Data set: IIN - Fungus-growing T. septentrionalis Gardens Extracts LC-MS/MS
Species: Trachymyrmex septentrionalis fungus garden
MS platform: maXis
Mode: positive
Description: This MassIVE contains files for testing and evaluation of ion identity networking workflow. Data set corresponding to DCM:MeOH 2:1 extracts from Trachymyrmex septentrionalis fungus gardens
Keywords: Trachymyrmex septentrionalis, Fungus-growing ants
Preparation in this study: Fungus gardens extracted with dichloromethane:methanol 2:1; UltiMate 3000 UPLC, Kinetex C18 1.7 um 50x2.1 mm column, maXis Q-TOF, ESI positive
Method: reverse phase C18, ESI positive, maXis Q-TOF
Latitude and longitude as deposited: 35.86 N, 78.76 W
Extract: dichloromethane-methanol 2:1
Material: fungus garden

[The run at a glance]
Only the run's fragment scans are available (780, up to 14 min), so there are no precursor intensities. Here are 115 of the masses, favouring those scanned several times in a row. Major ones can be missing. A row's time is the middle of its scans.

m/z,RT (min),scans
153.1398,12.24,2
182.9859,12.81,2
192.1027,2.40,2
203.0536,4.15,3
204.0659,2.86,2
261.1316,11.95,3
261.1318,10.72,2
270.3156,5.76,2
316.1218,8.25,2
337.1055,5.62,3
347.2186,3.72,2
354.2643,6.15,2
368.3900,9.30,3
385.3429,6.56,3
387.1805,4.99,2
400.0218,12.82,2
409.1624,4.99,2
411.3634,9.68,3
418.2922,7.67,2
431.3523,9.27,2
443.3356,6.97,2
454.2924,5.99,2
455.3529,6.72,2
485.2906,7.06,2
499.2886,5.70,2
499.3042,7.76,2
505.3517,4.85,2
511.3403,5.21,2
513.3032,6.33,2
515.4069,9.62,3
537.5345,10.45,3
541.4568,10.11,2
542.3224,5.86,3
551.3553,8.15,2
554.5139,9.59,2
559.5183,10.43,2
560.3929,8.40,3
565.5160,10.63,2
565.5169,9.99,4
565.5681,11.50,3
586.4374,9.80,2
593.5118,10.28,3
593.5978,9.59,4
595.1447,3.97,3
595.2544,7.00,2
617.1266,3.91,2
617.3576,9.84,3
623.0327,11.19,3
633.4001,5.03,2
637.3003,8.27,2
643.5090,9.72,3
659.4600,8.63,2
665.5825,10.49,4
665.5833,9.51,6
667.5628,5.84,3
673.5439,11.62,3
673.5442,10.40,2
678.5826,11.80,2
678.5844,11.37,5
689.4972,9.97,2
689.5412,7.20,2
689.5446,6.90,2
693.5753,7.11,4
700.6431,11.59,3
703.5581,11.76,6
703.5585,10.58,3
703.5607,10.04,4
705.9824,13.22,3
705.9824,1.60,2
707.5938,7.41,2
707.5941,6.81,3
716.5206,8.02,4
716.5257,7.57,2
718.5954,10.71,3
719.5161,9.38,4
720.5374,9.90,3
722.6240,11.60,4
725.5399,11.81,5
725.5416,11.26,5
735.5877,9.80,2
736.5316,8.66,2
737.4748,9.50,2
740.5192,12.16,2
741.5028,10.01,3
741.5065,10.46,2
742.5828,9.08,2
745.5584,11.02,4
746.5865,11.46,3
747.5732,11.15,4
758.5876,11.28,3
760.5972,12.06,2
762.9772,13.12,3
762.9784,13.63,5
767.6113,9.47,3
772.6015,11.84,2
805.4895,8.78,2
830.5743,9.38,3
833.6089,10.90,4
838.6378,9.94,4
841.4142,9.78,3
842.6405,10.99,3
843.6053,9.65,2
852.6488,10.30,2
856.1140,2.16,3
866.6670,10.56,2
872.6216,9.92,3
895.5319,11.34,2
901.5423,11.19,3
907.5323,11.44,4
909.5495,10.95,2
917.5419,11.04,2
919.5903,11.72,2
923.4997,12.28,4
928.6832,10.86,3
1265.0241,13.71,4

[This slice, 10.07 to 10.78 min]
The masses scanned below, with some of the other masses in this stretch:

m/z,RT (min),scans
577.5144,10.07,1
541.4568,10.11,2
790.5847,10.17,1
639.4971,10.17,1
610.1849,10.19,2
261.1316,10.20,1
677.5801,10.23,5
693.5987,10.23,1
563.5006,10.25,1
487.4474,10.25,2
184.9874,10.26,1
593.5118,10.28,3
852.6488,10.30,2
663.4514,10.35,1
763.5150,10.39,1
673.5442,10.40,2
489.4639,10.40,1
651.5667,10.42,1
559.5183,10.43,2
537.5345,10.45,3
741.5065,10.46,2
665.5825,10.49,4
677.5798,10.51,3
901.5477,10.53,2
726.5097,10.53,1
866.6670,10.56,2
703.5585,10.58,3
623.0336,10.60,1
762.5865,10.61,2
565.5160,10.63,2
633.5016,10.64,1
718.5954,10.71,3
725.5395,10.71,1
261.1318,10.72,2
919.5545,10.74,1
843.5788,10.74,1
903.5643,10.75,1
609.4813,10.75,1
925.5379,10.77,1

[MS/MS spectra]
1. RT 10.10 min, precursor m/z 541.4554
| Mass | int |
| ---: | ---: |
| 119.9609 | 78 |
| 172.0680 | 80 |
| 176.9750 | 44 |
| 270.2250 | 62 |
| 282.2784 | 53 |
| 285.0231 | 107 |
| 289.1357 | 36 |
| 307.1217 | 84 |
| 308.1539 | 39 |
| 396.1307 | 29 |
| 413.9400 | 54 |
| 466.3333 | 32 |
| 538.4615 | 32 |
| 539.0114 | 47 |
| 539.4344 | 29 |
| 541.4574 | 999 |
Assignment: Ion formula probably C34H62NaO3+. Another ion of the same compound would help confirm this.

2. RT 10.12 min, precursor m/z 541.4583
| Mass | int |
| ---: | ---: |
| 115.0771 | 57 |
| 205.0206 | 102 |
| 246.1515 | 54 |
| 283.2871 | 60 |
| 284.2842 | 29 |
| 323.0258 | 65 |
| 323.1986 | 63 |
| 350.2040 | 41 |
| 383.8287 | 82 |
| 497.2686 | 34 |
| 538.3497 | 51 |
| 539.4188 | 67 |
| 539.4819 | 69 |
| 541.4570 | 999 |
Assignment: Ion formula probably C34H62NaO3+. Another ion of the same compound would help confirm this.

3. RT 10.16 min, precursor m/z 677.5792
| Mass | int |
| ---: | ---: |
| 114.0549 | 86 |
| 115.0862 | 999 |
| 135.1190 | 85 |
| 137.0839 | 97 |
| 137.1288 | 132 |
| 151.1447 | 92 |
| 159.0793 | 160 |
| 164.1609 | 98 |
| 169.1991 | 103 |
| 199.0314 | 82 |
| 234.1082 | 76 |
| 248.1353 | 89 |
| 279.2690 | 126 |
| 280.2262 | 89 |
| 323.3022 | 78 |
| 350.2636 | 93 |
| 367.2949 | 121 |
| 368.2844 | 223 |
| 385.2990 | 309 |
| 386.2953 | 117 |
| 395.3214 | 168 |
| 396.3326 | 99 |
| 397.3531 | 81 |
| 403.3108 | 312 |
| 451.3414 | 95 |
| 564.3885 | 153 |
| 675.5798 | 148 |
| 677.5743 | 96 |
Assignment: Small ions: 115.0862 C5H11N2O+, 114.0549 C5H8NO2+.

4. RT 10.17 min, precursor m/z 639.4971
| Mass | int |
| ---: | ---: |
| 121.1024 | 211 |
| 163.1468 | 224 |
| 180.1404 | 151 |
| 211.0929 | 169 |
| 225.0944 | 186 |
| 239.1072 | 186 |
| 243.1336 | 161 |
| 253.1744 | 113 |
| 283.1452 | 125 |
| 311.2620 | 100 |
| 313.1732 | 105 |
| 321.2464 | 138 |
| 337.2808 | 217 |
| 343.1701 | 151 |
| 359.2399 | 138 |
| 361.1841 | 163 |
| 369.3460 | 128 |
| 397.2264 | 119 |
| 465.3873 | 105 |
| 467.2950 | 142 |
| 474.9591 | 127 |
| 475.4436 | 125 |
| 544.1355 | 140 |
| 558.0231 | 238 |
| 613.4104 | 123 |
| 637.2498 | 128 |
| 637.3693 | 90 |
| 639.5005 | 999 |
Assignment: Ion formula probably C39H68NaO5+.

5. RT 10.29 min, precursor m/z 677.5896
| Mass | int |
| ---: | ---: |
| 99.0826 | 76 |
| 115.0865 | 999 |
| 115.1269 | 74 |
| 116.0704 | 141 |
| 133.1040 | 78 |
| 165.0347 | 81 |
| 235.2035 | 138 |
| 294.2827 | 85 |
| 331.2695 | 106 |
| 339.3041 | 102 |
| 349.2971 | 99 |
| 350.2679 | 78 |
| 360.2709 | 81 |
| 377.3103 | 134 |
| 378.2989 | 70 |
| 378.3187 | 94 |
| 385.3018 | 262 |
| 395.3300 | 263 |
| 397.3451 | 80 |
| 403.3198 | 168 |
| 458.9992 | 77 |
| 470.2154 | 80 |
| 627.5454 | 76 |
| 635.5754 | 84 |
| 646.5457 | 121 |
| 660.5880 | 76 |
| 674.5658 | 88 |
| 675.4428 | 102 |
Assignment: Mass differences fit CH5N to 646.5457. Small ions: 116.0704 C5H10NO2+, 115.0865 C5H11N2O+.

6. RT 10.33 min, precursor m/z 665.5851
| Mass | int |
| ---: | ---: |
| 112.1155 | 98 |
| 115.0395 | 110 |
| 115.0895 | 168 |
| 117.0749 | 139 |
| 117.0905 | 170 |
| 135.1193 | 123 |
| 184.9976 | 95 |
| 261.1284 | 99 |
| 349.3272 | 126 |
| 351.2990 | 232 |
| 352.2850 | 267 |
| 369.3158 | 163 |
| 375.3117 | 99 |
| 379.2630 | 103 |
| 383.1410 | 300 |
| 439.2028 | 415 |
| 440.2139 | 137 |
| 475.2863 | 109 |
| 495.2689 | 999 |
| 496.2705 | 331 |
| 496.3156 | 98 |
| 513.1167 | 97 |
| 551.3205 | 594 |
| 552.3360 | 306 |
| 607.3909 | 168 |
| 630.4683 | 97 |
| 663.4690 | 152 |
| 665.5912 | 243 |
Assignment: Ion formula probably C40H77N2O5+. A better scan would help confirm this. Much of the strong signal is not assigned to this ion.

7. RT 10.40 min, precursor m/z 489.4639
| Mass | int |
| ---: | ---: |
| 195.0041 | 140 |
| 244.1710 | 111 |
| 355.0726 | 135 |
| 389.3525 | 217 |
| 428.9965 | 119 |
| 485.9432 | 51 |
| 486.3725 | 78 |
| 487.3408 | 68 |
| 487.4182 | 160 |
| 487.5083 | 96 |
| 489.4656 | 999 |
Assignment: Ion formula probably C31H62NaO2+. Another ion of the same compound would help confirm this.

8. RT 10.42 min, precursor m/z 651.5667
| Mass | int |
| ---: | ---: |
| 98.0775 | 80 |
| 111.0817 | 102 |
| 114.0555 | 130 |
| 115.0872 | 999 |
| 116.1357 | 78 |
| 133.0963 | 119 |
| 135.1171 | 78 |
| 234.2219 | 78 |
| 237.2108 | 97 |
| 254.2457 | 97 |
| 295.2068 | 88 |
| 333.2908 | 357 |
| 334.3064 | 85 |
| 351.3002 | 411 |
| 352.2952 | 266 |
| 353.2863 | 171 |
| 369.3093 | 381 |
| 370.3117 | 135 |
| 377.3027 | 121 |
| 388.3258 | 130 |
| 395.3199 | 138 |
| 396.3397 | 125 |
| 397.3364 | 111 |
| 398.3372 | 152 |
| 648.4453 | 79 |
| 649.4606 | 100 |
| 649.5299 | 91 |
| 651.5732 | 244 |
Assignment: Ion formula probably C39H75N2O5+.
Peak assignments:
651.5732 C39H75N2O5+ (precursor)
369.3093 C21H41N2O3+
353.2863 C25H37O+
351.3002 C21H39N2O2+
333.2908 C21H37N2O+
295.2068 C21H27O+
254.2457 C16H32NO+
234.2219 C16H28N+
135.1171 C10H15+
133.0963 C5H13N2O2+
115.0872 C5H11N2O+
114.0555 C5H8NO2+
111.0817 C7H11O+
Ranked candidates for C39H74N2O5 [M+H]+:
CCCCCCCCC=CCCCCCCCC(=O)OC(CCCCCCCC)CCCCCCC(=O)NC(CCCN)C(=O)O: 0.18
CCCCCCC=CCCCCCCCC(=O)OC(CCCCCCCCC)CCCCCCCC(=O)NC(CCCN)C(=O)O: 0.04
something else: 0.78

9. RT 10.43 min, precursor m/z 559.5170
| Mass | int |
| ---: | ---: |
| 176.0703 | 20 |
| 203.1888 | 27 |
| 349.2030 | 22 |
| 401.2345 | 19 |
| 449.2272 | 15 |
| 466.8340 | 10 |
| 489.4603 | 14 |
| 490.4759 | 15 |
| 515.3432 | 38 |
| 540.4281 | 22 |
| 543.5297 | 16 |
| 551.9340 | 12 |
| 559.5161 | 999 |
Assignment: The ion is C34H68N2NaO2+. Another ion of the same compound would help confirm this.

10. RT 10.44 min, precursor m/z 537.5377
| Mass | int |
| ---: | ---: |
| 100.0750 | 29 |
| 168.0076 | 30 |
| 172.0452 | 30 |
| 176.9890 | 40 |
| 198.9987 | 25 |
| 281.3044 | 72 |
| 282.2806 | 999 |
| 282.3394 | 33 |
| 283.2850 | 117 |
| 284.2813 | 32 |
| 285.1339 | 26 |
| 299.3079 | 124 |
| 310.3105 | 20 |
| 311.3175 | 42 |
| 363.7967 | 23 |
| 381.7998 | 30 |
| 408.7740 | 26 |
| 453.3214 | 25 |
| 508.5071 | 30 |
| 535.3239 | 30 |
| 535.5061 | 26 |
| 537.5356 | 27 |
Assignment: [M+H]+ of C34H68N2O2; a weak lead is N-[2-(hexadecanoylamino)ethyl]hexadecanamide, CCCCCCCCCCCCCCCC(=O)NCCNC(=O)CCCCCCCCCCCCCCC or something close to it.
Peak assignments:
537.5356 C34H69N2O2+ (precursor)
299.3079 C18H39N2O+
282.2806 C18H36NO+

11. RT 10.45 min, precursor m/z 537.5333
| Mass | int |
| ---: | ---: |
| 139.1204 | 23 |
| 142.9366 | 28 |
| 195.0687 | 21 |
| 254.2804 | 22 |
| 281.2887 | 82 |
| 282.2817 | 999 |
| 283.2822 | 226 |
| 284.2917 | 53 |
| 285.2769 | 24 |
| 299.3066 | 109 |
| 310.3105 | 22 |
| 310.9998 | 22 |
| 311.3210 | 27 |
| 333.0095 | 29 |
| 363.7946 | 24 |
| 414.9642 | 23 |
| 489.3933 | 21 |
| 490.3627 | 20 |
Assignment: The ion is C34H69N2O2+. A better scan would help confirm this.

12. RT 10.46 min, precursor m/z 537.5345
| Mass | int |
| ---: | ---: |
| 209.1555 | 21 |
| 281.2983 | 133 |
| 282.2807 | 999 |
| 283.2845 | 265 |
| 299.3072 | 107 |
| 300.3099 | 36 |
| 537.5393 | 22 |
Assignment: [M+H]+ of C34H68N2O2; a weak lead is N-[2-(hexadecanoylamino)ethyl]hexadecanamide, CCCCCCCCCCCCCCCC(=O)NCCNC(=O)CCCCCCCCCCCCCCC or something close to it.
Peak assignments:
537.5393 C34H69N2O2+ (precursor)
299.3072 C18H39N2O+
282.2807 C18H36NO+

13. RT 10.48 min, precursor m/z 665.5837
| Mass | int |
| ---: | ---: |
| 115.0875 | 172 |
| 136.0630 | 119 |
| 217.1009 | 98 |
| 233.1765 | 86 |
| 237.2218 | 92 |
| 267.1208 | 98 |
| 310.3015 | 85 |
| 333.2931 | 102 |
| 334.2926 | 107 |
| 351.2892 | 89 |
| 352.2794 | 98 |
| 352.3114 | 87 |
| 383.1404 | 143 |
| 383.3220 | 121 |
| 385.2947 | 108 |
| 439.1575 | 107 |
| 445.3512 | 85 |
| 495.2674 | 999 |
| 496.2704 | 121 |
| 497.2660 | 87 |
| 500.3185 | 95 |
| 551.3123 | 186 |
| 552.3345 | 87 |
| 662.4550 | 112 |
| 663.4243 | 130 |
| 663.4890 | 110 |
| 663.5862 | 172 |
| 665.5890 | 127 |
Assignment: Ion formula probably C40H77N2O5+. A better scan would help confirm this. Much of the strong signal is not assigned to this ion.

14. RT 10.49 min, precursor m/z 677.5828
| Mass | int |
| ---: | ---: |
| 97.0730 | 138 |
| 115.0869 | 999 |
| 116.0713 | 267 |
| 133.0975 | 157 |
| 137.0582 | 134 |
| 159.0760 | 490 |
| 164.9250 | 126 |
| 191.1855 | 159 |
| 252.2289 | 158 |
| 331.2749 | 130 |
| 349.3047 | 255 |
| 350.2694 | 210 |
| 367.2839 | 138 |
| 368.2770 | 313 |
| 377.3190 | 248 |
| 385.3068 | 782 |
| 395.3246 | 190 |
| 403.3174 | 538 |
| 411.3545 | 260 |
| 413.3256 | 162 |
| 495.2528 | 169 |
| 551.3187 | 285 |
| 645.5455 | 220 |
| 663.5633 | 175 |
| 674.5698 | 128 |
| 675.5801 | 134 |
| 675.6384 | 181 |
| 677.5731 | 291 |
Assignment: Small ions: 116.0713 C5H10NO2+, 115.0869 C5H11N2O+. Candidate ion formulas, none certain: C41H77N2O5+, score 0.13.

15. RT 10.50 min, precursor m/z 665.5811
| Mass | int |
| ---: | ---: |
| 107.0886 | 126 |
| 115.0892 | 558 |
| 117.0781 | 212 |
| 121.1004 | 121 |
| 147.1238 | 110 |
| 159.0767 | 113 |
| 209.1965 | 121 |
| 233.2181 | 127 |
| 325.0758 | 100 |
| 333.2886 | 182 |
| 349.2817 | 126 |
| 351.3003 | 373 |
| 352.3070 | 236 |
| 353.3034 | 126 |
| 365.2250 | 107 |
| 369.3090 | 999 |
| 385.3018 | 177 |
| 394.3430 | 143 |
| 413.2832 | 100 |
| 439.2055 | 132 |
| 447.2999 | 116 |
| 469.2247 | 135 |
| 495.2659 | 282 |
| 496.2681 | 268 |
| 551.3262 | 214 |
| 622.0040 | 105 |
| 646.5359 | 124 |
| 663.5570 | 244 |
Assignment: Ion formula probably C40H77N2O5+.

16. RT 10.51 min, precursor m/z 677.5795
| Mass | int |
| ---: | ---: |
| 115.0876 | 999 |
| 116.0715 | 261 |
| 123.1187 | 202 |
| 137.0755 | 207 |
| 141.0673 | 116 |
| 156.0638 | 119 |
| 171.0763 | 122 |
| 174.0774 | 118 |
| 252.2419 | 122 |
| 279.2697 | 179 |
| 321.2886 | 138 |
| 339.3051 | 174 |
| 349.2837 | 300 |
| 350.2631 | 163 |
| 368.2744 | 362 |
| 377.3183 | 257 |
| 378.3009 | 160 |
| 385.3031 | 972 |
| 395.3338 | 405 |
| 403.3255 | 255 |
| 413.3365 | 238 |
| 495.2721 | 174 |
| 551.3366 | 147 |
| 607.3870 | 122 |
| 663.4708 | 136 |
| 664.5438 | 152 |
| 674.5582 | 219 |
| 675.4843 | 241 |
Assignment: Small ions: 116.0715 C5H10NO2+, 115.0876 C5H11N2O+.

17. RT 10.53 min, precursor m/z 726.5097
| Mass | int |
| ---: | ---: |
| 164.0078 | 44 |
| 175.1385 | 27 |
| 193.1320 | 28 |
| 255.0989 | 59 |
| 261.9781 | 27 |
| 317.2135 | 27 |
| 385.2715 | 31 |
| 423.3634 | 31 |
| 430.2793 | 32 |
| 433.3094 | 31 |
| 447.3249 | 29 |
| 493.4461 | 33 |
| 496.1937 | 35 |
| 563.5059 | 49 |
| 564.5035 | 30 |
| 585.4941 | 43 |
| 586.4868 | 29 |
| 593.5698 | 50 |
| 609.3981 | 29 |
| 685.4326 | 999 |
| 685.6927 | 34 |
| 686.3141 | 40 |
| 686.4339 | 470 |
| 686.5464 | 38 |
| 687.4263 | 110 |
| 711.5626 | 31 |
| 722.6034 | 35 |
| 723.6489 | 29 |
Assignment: Ion formula probably C38H74NNaO8P+. A better scan would help confirm this. Much of the strong signal is not assigned to this ion.

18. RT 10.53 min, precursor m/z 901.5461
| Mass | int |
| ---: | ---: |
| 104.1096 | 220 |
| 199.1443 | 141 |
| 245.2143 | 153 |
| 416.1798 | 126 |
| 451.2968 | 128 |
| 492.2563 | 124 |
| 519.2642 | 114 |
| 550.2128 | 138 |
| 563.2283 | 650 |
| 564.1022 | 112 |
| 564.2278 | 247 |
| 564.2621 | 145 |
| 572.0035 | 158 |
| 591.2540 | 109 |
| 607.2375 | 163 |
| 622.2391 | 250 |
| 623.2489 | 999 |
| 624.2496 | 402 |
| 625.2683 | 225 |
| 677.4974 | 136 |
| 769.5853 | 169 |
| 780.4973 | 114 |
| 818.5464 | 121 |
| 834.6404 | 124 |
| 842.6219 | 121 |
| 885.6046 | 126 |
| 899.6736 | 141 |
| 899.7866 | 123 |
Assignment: Ion formula probably C55H73N4O7+.
Peak assignments:
818.5464 C52H72N3O5+ (loss of C3HNO2)
625.2683 C35H37N4O7+
623.2489 C35H35N4O7+
563.2283 C33H31N4O5+
416.1798 C21H26N3O6+
199.1443 C10H19N2O2+
Ranked candidates for C55H72N4O7 [M+H]+:
C=Cc1c(C)c2cc3nc(c4c5[nH]c(cc6nc(cc1[nH]2)C(C=O)=C6CC)c(C)c5C(=O)C4(O)C(=O)OC)C(CCC(=O)OCC=C(C)CCCC(C)CCCC(C)CCCC(C)C)C3C: 0.13
C=CC1=C(C)C2=NC1=CC1=NC(=C(CC)C1=CO)C=c1[nH]c3c(c1C)C(=O)C(O)(C(=O)OC)C=3C1=NC(=C2)C(C)C1CCC(=O)OCC=C(C)CCCC(C)CCCC(C)CCCC(C)C: 0.04
something else: 0.83

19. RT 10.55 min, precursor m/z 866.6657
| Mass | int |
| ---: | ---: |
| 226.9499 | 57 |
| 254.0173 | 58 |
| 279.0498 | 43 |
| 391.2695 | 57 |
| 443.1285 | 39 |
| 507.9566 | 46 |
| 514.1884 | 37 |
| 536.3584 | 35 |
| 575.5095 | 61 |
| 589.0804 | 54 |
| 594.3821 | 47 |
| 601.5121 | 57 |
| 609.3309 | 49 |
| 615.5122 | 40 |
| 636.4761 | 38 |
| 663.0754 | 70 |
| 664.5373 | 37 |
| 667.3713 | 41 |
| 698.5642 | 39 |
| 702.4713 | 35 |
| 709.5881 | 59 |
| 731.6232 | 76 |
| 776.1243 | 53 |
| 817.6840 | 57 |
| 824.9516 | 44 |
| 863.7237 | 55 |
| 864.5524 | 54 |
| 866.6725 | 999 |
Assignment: Ion formula probably C48H93NNaO10+. Another ion of the same compound would help confirm this.

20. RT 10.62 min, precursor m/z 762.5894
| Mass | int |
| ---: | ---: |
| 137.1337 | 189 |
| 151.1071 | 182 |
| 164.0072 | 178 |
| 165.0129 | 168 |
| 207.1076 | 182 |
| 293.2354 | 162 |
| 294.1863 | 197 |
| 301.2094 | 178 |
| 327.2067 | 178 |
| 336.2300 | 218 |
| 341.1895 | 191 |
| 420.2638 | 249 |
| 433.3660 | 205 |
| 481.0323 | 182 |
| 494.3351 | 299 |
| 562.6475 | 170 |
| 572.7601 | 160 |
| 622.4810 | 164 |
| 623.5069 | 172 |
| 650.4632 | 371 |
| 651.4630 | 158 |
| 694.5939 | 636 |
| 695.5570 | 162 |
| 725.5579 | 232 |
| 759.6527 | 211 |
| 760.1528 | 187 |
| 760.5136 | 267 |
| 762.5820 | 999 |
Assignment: Small ions: 151.1071 C5H15N2O3+, 137.1337 C10H17+.

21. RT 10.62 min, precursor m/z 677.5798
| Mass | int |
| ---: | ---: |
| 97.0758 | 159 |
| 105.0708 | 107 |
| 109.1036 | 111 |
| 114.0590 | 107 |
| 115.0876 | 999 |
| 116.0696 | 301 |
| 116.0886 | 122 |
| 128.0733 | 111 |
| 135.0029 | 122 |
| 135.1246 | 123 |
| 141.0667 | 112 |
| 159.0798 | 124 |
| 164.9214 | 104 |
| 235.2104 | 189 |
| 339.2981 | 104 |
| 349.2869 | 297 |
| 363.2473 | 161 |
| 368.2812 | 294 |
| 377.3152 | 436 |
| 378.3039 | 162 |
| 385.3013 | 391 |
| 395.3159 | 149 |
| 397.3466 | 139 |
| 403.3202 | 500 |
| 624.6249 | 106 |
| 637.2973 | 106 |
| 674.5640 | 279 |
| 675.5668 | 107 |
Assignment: Small ions: 116.0696 C5H10NO2+, 115.0876 C5H11N2O+, 105.0708 C8H9+, 97.0758 C5H9N2+.

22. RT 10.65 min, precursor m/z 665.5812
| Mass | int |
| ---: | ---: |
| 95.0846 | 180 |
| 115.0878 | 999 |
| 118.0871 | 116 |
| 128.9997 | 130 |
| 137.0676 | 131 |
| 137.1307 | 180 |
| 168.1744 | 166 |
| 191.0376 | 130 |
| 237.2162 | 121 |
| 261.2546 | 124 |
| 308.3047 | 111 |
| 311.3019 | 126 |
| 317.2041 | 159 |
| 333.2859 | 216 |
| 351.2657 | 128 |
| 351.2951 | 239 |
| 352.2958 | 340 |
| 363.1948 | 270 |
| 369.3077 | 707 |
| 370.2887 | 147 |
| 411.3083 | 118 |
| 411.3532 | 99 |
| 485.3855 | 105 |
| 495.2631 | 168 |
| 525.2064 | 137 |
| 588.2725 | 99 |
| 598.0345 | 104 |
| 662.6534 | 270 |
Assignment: Ion formula probably C40H77N2O5+.
Peak assignments:
411.3083 C24H43O5+
369.3077 C21H41N2O3+
317.2041 C15H29N2O5+
261.2546 C14H33N2O2+
168.1744 C11H22N+
118.0871 C5H12NO2+
115.0878 C5H11N2O+
95.0846 C7H11+
Ranked candidates for C40H76N2O5 [M+H]+:
CCCCCCCCCC=CCCCCCCCC(=O)OC(CCCCCCCC)CCCCCCC(=O)NC(CCCN)C(=O)O: 0.07
CCCCCCCCCCCCCC(CC(=O)NC(CCCN)C(=O)O)OC(=O)CCCCCCCCCC1CC1CCCCCC: 0.05
something else: 0.88

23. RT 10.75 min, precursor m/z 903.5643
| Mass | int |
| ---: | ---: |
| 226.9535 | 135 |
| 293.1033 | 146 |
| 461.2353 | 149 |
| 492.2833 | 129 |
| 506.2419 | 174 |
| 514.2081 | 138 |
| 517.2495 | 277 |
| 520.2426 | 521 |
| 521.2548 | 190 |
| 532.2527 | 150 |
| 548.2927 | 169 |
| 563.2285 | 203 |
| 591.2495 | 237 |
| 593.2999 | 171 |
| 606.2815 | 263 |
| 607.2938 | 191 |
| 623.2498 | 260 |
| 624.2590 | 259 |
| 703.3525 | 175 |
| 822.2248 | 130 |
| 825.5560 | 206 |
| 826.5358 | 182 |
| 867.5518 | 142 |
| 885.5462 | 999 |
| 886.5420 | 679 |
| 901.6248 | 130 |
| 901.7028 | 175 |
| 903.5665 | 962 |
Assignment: Ion formula probably C55H75N4O7+. The call may need more than this one scan.
Peak assignments:
903.5665 C55H75N4O7+ (precursor)
886.5420 C55H72N3O7+ (loss of NH3)
885.5462 C55H73N4O6+ (loss of H2O)
703.3525 C42H47N4O6+
623.2498 C35H35N4O7+
607.2938 C36H39N4O5+
606.2815 C38H40NO6+
591.2495 C36H35N2O6+
563.2285 C33H31N4O5+
548.2927 C35H38N3O3+
520.2426 C29H34N3O6+
517.2495 C34H33N2O3+
506.2419 C32H32N3O3+
492.2833 C29H38N3O4+
Ranked candidates for C55H74N4O7 [M+H]+:
C=Cc1c(C)c2cc3nc(c4c5nc(cc6[nH]c(cc1[nH]2)c(C)c6CC)C(C)=C5C(=O)OC4(O)C(=O)OC)C(CCC(=O)OCC=C(C)CCCC(C)CCCC(C)CCCC(C)C)C3C: 0.07
CCC1=C(C)C2=NC1=CC1=C(C)C3=C(O)C(O)(C(=O)OC)C(=C4NC(=CC5=NC(=C2)C(C(C)=O)=C5C)C(C)C4CCC(=O)OCC=C(C)CCCC(C)CCCC(C)CCCC(C)C)C3=N1: 0.03
something else: 0.90

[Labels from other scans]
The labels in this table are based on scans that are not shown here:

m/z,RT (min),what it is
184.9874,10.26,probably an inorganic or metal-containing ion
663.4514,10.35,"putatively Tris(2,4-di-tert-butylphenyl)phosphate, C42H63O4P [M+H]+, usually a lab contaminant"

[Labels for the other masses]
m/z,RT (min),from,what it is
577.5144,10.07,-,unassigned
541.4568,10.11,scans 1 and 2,tentatively C34H62NaO3+
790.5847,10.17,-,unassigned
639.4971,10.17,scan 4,tentatively C39H68NaO5+
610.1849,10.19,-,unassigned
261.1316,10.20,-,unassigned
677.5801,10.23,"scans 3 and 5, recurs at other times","unassigned (perhaps background, or a peak's tail)"
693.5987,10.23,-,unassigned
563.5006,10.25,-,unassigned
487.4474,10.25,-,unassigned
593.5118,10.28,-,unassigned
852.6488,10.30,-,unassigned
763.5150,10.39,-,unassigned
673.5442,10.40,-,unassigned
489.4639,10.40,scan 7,tentatively C31H62NaO2+
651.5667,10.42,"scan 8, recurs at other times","tentatively C39H75N2O5+ (perhaps background, or a peak's tail)"
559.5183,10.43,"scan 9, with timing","probably [M+Na]+ of the molecule that gives 537.5345 (tentatively N-[2-(hexadecanoylamino)ethyl]hexadecanamide or an isomer), usually a lab contaminant"
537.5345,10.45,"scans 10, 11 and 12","tentatively N-[2-(hexadecanoylamino)ethyl]hexadecanamide or an isomer, C34H68N2O2 [M+H]+, usually a lab contaminant"
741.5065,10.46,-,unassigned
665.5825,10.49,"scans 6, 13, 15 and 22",tentatively C40H77N2O5+ (the spectrum may be mixed)
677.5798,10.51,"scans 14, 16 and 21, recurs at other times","unassigned (perhaps background, or a peak's tail)"
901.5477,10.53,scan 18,tentatively C55H73N4O7+
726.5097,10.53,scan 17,tentatively C38H74NNaO8P+ (the spectrum may be mixed)
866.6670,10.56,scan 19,tentatively C48H93NNaO10+
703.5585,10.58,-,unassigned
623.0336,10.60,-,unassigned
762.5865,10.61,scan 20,unassigned
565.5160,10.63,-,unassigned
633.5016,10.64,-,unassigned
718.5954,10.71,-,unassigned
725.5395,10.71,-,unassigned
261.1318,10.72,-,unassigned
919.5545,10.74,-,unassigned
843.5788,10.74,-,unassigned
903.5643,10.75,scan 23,tentatively C55H75N4O7+
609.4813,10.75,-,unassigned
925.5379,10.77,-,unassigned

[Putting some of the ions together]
- At 10.45 min, 2 masses probably come from one molecule, tentatively N-[2-(hexadecanoylamino)ethyl]hexadecanamide or an isomer (C34H68N2O2), usually a lab contaminant: 537.5345 [M+H]+ and 559.5183 [M+Na]+.